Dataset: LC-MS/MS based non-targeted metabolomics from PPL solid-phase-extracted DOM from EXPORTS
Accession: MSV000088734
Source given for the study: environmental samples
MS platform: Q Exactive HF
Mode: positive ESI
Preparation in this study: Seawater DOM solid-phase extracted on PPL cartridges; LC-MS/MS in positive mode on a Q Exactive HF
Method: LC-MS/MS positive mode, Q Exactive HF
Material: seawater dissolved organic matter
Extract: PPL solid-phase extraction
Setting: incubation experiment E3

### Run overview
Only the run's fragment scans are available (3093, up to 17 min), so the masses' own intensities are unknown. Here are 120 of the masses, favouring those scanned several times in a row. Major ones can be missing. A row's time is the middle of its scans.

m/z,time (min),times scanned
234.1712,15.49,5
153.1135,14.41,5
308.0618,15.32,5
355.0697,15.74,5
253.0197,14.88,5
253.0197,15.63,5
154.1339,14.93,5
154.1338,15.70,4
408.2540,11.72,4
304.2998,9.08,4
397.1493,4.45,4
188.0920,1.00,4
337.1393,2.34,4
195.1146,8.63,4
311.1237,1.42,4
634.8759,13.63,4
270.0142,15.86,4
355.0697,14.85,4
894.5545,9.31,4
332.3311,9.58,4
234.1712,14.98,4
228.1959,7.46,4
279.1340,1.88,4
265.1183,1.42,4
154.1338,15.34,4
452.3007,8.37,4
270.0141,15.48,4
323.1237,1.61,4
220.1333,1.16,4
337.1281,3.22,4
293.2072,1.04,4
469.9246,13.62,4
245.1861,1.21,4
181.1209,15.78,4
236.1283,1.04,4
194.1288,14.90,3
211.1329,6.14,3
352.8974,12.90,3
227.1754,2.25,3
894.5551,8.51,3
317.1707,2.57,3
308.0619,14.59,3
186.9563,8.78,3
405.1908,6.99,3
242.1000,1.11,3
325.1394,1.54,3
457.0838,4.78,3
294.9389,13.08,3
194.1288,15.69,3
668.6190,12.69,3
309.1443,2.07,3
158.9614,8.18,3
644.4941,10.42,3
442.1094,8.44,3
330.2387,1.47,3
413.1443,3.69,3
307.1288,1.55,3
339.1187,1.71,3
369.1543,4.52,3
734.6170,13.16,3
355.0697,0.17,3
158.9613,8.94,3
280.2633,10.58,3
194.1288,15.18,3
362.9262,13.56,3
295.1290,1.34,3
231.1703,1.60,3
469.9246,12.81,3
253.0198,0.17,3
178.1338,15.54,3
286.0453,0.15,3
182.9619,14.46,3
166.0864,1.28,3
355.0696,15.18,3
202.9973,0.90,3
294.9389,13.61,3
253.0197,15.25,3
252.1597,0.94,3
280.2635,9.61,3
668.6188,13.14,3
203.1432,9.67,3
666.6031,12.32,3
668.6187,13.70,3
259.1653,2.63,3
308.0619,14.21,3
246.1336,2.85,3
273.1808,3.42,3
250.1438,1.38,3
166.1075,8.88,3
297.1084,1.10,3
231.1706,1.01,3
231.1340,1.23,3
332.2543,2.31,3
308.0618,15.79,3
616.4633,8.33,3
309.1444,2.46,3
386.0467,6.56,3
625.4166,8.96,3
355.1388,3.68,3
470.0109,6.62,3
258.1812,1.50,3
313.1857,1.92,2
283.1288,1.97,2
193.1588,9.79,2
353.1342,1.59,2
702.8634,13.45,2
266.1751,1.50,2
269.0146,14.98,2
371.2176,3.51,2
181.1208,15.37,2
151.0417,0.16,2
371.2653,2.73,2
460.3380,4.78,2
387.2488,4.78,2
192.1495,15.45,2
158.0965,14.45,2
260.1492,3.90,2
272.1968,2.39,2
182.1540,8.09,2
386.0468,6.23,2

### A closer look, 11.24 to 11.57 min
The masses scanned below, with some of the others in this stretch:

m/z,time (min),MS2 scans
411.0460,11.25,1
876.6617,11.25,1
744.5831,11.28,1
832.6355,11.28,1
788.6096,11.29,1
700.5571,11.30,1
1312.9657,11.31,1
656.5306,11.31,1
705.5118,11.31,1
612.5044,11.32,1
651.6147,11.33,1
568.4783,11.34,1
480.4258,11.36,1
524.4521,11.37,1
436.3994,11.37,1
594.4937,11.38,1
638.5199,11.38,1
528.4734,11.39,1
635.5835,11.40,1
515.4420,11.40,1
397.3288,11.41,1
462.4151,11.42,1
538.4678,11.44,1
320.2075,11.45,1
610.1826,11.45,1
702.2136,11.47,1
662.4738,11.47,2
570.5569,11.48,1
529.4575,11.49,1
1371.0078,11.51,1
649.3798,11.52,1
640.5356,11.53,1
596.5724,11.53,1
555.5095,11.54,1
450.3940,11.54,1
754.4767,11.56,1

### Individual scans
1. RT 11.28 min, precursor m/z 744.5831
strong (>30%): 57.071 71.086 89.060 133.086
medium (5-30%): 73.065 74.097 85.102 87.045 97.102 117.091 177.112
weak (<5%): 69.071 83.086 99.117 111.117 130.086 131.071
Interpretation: Ion formula C38H82NO12+; adduct and structure open. (p = 0.99).
Peaks: 57.071: C4H9+; 69.071: C5H9+; 71.086: C5H11+; 73.065: C4H9O+; 83.086: C6H11+; 85.102: C6H13+; 87.045: C4H7O2+; 89.060: C4H9O2+; 97.102: C7H13+; 117.091: C6H13O2+; 133.086: C6H13O3+; 177.112: C8H17O4+

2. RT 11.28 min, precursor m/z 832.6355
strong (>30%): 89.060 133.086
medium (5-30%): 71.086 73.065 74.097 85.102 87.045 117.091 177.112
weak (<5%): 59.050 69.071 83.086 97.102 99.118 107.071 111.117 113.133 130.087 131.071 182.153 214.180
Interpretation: Tentatively CCCCCCCCCCCCCCCCOCCOCCOCCOCCOCCOCCOCCOCCOCCOCCOCCOCCOCCO or a related isomer (C42H86O14, [M+NH4]+). (p = 0.56). Likely class: Organooxygen compounds.
Peaks: 71.086: C5H11+; 73.065: C4H9O+; 85.102: C6H13+; 87.045: C4H7O2+; 89.060: C4H9O2+; 97.102: C7H13+; 117.091: C6H13O2+; 133.086: C6H13O3+; 177.112: C8H17O4+

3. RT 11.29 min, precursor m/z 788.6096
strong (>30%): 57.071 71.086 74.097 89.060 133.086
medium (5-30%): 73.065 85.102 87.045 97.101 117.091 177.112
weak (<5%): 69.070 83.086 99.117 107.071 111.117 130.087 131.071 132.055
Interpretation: Ion formula C40H86NO13+; adduct and structure open. (p = 0.99). Likely class: Organooxygen compounds.
Peaks: 57.071: C4H9+; 71.086: C5H11+; 73.065: C4H9O+; 83.086: C6H11+; 85.102: C6H13+; 87.045: C4H7O2+; 89.060: C4H9O2+; 97.101: C7H13+; 117.091: C6H13O2+; 133.086: C6H13O3+; 177.112: C8H17O4+

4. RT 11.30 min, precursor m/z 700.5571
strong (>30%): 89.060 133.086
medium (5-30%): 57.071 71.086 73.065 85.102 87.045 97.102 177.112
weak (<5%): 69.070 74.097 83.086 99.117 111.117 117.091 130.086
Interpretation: Tentatively CCCCCCCCCCCCCCCCOCCOCCOCCOCCOCCOCCOCCOCCOCCOCCO or a related isomer (C36H74O11, [M+NH4]+). (p = 0.51). Likely class: Organooxygen compounds.
Peaks: 57.071: C4H9+; 71.086: C5H11+; 73.065: C4H9O+; 83.086: C6H11+; 85.102: C6H13+; 87.045: C4H7O2+; 89.060: C4H9O2+; 97.102: C7H13+; 117.091: C6H13O2+; 133.086: C6H13O3+; 177.112: C8H17O4+

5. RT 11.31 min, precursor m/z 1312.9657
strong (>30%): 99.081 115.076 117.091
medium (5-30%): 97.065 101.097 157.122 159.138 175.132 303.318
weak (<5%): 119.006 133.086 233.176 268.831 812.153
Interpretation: [M+NH4]+ of C66H134O23; best candidate, uncertain: CC(O)COC(C)COC(C)COC(C)COC(C)COC(C)COC(C)COC(C)COC(C)COC(C)COC(C)COC(C)COC(C)COC(C)COC(C)COC(C)COC(C)COC(C)COC(C)COC(C)COC(C)COC(C)CO. (p = 0.62).
Peaks: 97.065: C6H9O+; 99.081: C6H11O+; 101.097: C6H13O+; 115.076: C6H11O2+; 117.091: C6H13O2+; 157.122: C9H17O2+; 159.138: C9H19O2+; 175.132: C9H19O3+; 233.176: C12H25O4+
Possible structures for C66H134O23 [M+NH4]+ (probability): CC(O)COC(C)COC(C)COC(C)COC(C)COC(C)COC(C)COC(C)COC(C)COC(C)COC(C)COC(C)COC(C)COC(C)COC(C)COC(C)COC(C)COC(C)COC(C)COC(C)COC(C)COC(C)CO, p=62%; something else, p=38%

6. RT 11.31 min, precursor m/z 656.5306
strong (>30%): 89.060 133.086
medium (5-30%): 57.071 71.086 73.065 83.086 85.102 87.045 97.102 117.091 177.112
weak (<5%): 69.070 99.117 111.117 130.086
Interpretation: [M+NH4]+ of C34H70O10; probably CCCCCCCCCCCCCCCCOCCOCCOCCOCCOCCOCCOCCOCCOCCO or a near isomer. (p = 0.71).
Peaks: 57.071: C4H9+; 71.086: C5H11+; 73.065: C4H9O+; 83.086: C6H11+; 85.102: C6H13+; 87.045: C4H7O2+; 97.102: C7H13+; 117.091: C6H13O2+

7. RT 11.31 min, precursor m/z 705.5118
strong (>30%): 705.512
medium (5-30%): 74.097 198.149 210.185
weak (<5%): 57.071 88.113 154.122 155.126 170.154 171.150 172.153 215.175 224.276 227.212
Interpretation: Elutes with scan 4, and the two masses fit one molecule, C36H74O11, as [M+NH4]+ there and [M+Na]+ here. The ion is then C36H74NaO11+.

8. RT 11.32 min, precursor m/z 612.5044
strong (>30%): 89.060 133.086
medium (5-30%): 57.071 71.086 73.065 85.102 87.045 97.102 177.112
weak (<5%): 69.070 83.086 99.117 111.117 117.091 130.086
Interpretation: Tentatively CCCCCCCCCCCCOCCOCCOCCOCCOCCOCCOCCOCCOCCCC or a related isomer (C32H66O9, [M+NH4]+). (p = 0.65). Likely class: Organooxygen compounds.
Peaks: 57.071: C4H9+; 71.086: C5H11+; 73.065: C4H9O+; 83.086: C6H11+; 85.102: C6H13+; 87.045: C4H7O2+; 97.102: C7H13+; 117.091: C6H13O2+

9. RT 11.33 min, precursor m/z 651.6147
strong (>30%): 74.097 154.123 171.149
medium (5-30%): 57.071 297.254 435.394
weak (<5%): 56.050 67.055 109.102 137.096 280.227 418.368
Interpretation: By mass alone: 171.149 C9H19N2O+, 154.123 C9H16NO+, 74.097 C4H12N+. Tentative formulas, best first: C39H79N4O3+ 0.12.

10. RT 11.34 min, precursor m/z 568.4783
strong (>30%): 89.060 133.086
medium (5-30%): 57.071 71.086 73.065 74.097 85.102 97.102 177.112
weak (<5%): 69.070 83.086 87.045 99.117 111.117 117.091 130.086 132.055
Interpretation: Tentatively CCCCCCCCCCCCCCCCOCCOCCOCCOCCOCCOCCOCCO or a related isomer (C30H62O8, [M+NH4]+). (p = 0.66).
Peaks: 57.071: C4H9+; 71.086: C5H11+; 73.065: C4H9O+; 83.086: C6H11+; 85.102: C6H13+; 97.102: C7H13+

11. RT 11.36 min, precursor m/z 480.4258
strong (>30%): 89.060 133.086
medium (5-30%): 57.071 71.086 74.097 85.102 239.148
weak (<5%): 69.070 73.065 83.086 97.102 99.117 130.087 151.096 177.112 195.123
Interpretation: Tentatively 2-[2-[2-[2-(2-hexadecoxyethoxy)ethoxy]ethoxy]ethoxy]ethanol, CCCCCCCCCCCCCCCCOCCOCCOCCOCCOCCO or a related isomer (C26H54O6, [M+NH4]+). (p = 0.59).
Peaks: 57.071: C4H9+; 71.086: C5H11+; 73.065: C4H9O+; 85.102: C6H13+; 97.102: C7H13+

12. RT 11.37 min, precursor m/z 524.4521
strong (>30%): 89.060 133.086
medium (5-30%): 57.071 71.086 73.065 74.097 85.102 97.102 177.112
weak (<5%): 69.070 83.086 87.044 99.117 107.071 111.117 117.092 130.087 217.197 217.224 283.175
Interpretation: Tentatively CCCCCCCCCCCCCCCCOCCOCCOCCOCCOCCOCCO or a related isomer (C28H58O7, [M+NH4]+). (p = 0.67).
Peaks: 57.071: C4H9+; 71.086: C5H11+; 73.065: C4H9O+; 83.086: C6H11+; 85.102: C6H13+; 97.102: C7H13+

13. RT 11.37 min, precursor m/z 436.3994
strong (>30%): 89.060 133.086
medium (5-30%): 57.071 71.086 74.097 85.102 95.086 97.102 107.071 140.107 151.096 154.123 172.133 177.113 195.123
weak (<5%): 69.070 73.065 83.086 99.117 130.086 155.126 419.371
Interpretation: Tentatively 2-[2-[2-(2-hexadecoxyethoxy)ethoxy]ethoxy]ethanol, CCCCCCCCCCCCCCCCOCCOCCOCCOCCO or a related isomer (C24H50O5, [M+NH4]+). (p = 0.61). Likely class: Organooxygen compounds.
Peaks: 57.071: C4H9+; 71.086: C5H11+; 83.086: C6H11+; 85.102: C6H13+; 95.086: C7H11+; 97.102: C7H13+; 107.071: C4H11O3+; 151.096: C6H15O4+; 154.123: C9H16NO+; 172.133: C9H18NO2+; 195.123: C8H19O5+

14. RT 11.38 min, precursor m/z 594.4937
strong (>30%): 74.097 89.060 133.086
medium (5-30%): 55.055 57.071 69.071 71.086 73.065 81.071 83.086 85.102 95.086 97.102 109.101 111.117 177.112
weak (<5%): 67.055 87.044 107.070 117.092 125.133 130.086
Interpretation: Ion formula C32H68NO8+; adduct and structure open. (p = 0.91).
Peaks: 55.055: C4H7+; 57.071: C4H9+; 69.071: C5H9+; 71.086: C5H11+; 73.065: C4H9O+; 81.071: C6H9+; 83.086: C6H11+; 85.102: C6H13+; 95.086: C7H11+; 97.102: C7H13+; 109.101: C8H13+; 111.117: C8H15+; 125.133: C9H17+

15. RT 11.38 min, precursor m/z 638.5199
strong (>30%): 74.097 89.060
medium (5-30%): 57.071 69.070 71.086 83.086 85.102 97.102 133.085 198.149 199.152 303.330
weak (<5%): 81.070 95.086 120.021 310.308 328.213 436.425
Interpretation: Ion formula C34H72NO9+; adduct and structure open. (p = 0.97).
Peaks: 57.071: C4H9+; 69.070: C5H9+; 71.086: C5H11+; 83.086: C6H11+; 85.102: C6H13+; 97.102: C7H13+; 198.149: C11H20NO2+

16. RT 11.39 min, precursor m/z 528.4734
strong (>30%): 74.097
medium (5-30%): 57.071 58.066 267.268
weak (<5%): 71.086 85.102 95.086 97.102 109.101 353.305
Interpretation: By mass alone: 74.097 C4H12N+. Tentative formulas, best first: C30H62N3O4+ 0.12.

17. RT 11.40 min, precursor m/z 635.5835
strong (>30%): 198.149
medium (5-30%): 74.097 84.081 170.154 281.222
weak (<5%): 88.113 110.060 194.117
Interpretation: By mass alone: 170.154 C10H20NO+, 84.081 C5H10N+, 74.097 C4H12N+. Tentative formulas, best first: C38H75N4O3+ 0.11.

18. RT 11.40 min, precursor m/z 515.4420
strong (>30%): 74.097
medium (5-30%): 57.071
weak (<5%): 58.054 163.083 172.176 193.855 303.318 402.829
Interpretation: Tentative formulas, best first: C29H59N2O5+ 0.57. Assuming C29H59N2O5+: fragment formulas: 74.097 C4H12N+, 57.071 C4H9+.

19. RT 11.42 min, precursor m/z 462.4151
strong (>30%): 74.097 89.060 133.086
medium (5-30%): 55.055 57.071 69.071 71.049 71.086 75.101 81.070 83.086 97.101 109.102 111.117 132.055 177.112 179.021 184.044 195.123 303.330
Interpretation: Ion formula C26H56NO5+; adduct and structure open. (p = 0.95). Likely class: Organooxygen compounds.
Peaks: 55.055: C4H7+; 57.071: C4H9+; 69.071: C5H9+; 71.049: C4H7O+; 71.086: C5H11+; 81.070: C6H9+; 83.086: C6H11+; 97.101: C7H13+; 109.102: C8H13+; 111.117: C8H15+; 195.123: C8H19O5+

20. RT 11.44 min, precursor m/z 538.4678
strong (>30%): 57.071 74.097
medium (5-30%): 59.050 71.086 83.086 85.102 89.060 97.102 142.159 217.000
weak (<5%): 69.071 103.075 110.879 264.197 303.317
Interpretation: Best ion formula, uncertain: C29H64NO7+. (p = 0.80).
Peaks: 57.071: C4H9+; 59.050: C3H7O+; 69.071: C5H9+; 71.086: C5H11+; 83.086: C6H11+; 85.102: C6H13+; 97.102: C7H13+

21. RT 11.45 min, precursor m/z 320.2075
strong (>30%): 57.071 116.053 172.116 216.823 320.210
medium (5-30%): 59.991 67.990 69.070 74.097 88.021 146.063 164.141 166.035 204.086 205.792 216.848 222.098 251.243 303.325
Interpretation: C16H34NOS2+; most likely C16H33NOS2 as [M+H]+. No structure assigned. (p = 0.74).
Peaks: 57.071: C4H9+; 59.991: CH2NS+; 69.070: C5H9+; 74.097: C4H12N+; 88.021: C3H6NS+; 116.053: C5H10NS+; 146.063: C6H12NOS+; 166.035: C5H12NOS2+; 172.116: C9H18NS+; 222.098: C9H20NOS2+ (loss of C7H14); 320.210: C16H34NOS2+ (precursor)
Possible structures for C16H33NOS2 [M+H]+ (probability): 11-hydroxyundecyl N,N-diethylcarbamodithioate, CCN(CC)C(=S)SCCCCCCCCCCCO, p=46%; something else, p=54%

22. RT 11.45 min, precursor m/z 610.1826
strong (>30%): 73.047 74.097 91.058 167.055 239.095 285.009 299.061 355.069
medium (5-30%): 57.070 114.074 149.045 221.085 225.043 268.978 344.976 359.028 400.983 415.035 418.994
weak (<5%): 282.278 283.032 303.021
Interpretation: Likely siloxane background ion. (p = 0.95)

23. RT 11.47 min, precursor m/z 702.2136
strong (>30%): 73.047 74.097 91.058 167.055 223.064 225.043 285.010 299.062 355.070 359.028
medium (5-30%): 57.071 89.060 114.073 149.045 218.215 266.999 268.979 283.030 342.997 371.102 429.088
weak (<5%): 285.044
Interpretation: Likely siloxane background ion. (p = 0.95)

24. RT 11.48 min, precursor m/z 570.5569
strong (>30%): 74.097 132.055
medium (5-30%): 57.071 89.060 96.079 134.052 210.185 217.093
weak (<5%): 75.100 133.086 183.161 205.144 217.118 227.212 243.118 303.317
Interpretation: By mass alone: 89.060 C4H9O2+, 74.097 C4H12N+.

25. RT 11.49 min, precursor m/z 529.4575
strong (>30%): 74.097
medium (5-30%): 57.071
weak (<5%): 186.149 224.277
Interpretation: By mass alone: 74.097 C4H12N+. Tentative formulas, best first: C30H61N2O5+ 0.45.

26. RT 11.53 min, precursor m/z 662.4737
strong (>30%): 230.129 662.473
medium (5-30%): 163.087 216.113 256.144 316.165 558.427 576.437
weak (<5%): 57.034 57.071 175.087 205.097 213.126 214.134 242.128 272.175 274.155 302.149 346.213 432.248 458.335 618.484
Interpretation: Tentative formulas, best first: C33H70NNaO8P+ 0.32.

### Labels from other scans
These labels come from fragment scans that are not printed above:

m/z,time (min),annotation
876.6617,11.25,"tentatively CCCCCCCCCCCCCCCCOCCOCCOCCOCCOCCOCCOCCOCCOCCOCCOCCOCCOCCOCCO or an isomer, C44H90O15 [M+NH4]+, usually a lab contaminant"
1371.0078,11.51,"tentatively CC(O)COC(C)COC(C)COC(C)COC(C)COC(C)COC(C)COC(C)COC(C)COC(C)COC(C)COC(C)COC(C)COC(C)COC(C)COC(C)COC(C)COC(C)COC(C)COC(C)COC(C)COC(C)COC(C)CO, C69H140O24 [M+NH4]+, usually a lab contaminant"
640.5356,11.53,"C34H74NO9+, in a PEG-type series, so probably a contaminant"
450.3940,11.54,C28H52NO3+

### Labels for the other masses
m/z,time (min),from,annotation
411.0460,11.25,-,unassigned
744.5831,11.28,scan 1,C38H82NO12+
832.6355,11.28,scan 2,"tentatively CCCCCCCCCCCCCCCCOCCOCCOCCOCCOCCOCCOCCOCCOCCOCCOCCOCCOCCO or an isomer, C42H86O14 [M+NH4]+, usually a lab contaminant"
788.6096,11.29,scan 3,C40H86NO13+
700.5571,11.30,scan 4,"tentatively CCCCCCCCCCCCCCCCOCCOCCOCCOCCOCCOCCOCCOCCOCCOCCO or an isomer, C36H74O11 [M+NH4]+, usually a lab contaminant"
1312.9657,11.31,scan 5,"tentatively CC(O)COC(C)COC(C)COC(C)COC(C)COC(C)COC(C)COC(C)COC(C)COC(C)COC(C)COC(C)COC(C)COC(C)COC(C)COC(C)COC(C)COC(C)COC(C)COC(C)COC(C)COC(C)CO, C66H134O23 [M+NH4]+, usually a lab contaminant"
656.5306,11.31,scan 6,"likely CCCCCCCCCCCCCCCCOCCOCCOCCOCCOCCOCCOCCOCCOCCO or an isomer, C34H70O10 [M+NH4]+, usually a lab contaminant"
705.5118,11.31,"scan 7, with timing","probably [M+Na]+ of the molecule that gives 700.5571 (C36H74O11), usually a lab contaminant"
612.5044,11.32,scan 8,"tentatively CCCCCCCCCCCCOCCOCCOCCOCCOCCOCCOCCOCCOCCCC or an isomer, C32H66O9 [M+NH4]+, usually a lab contaminant"
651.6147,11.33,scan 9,unassigned
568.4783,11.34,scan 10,"tentatively CCCCCCCCCCCCCCCCOCCOCCOCCOCCOCCOCCOCCO or an isomer, C30H62O8 [M+NH4]+, usually a lab contaminant"
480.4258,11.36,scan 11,"tentatively 2-[2-[2-[2-(2-hexadecoxyethoxy)ethoxy]ethoxy]ethoxy]ethanol or an isomer, C26H54O6 [M+NH4]+, usually a lab contaminant"
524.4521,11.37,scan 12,"tentatively CCCCCCCCCCCCCCCCOCCOCCOCCOCCOCCOCCO or an isomer, C28H58O7 [M+NH4]+, usually a lab contaminant"
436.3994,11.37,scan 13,"tentatively 2-[2-[2-(2-hexadecoxyethoxy)ethoxy]ethoxy]ethanol or an isomer, C24H50O5 [M+NH4]+, usually a lab contaminant"
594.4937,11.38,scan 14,C32H68NO8+
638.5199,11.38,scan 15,C34H72NO9+
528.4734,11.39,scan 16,unassigned
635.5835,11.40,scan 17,unassigned
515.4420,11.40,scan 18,unassigned
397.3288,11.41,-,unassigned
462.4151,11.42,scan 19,C26H56NO5+
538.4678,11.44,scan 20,tentatively C29H64NO7+
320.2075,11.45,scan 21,probably C16H33NOS2 [M+H]+
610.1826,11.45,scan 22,probably a siloxane background ion
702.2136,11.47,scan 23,probably a siloxane background ion
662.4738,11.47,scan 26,unassigned
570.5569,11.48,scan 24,unassigned
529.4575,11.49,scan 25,unassigned
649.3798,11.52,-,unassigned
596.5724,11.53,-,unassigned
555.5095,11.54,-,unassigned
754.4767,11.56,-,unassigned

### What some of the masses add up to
- At 11.30 min, 2 masses probably come from one molecule, tentatively CCCCCCCCCCCCCCCCOCCOCCOCCOCCOCCOCCOCCOCCOCCOCCO or an isomer (C36H74O11), usually a lab contaminant: 700.5571 [M+NH4]+ and 705.5118 [M+Na]+.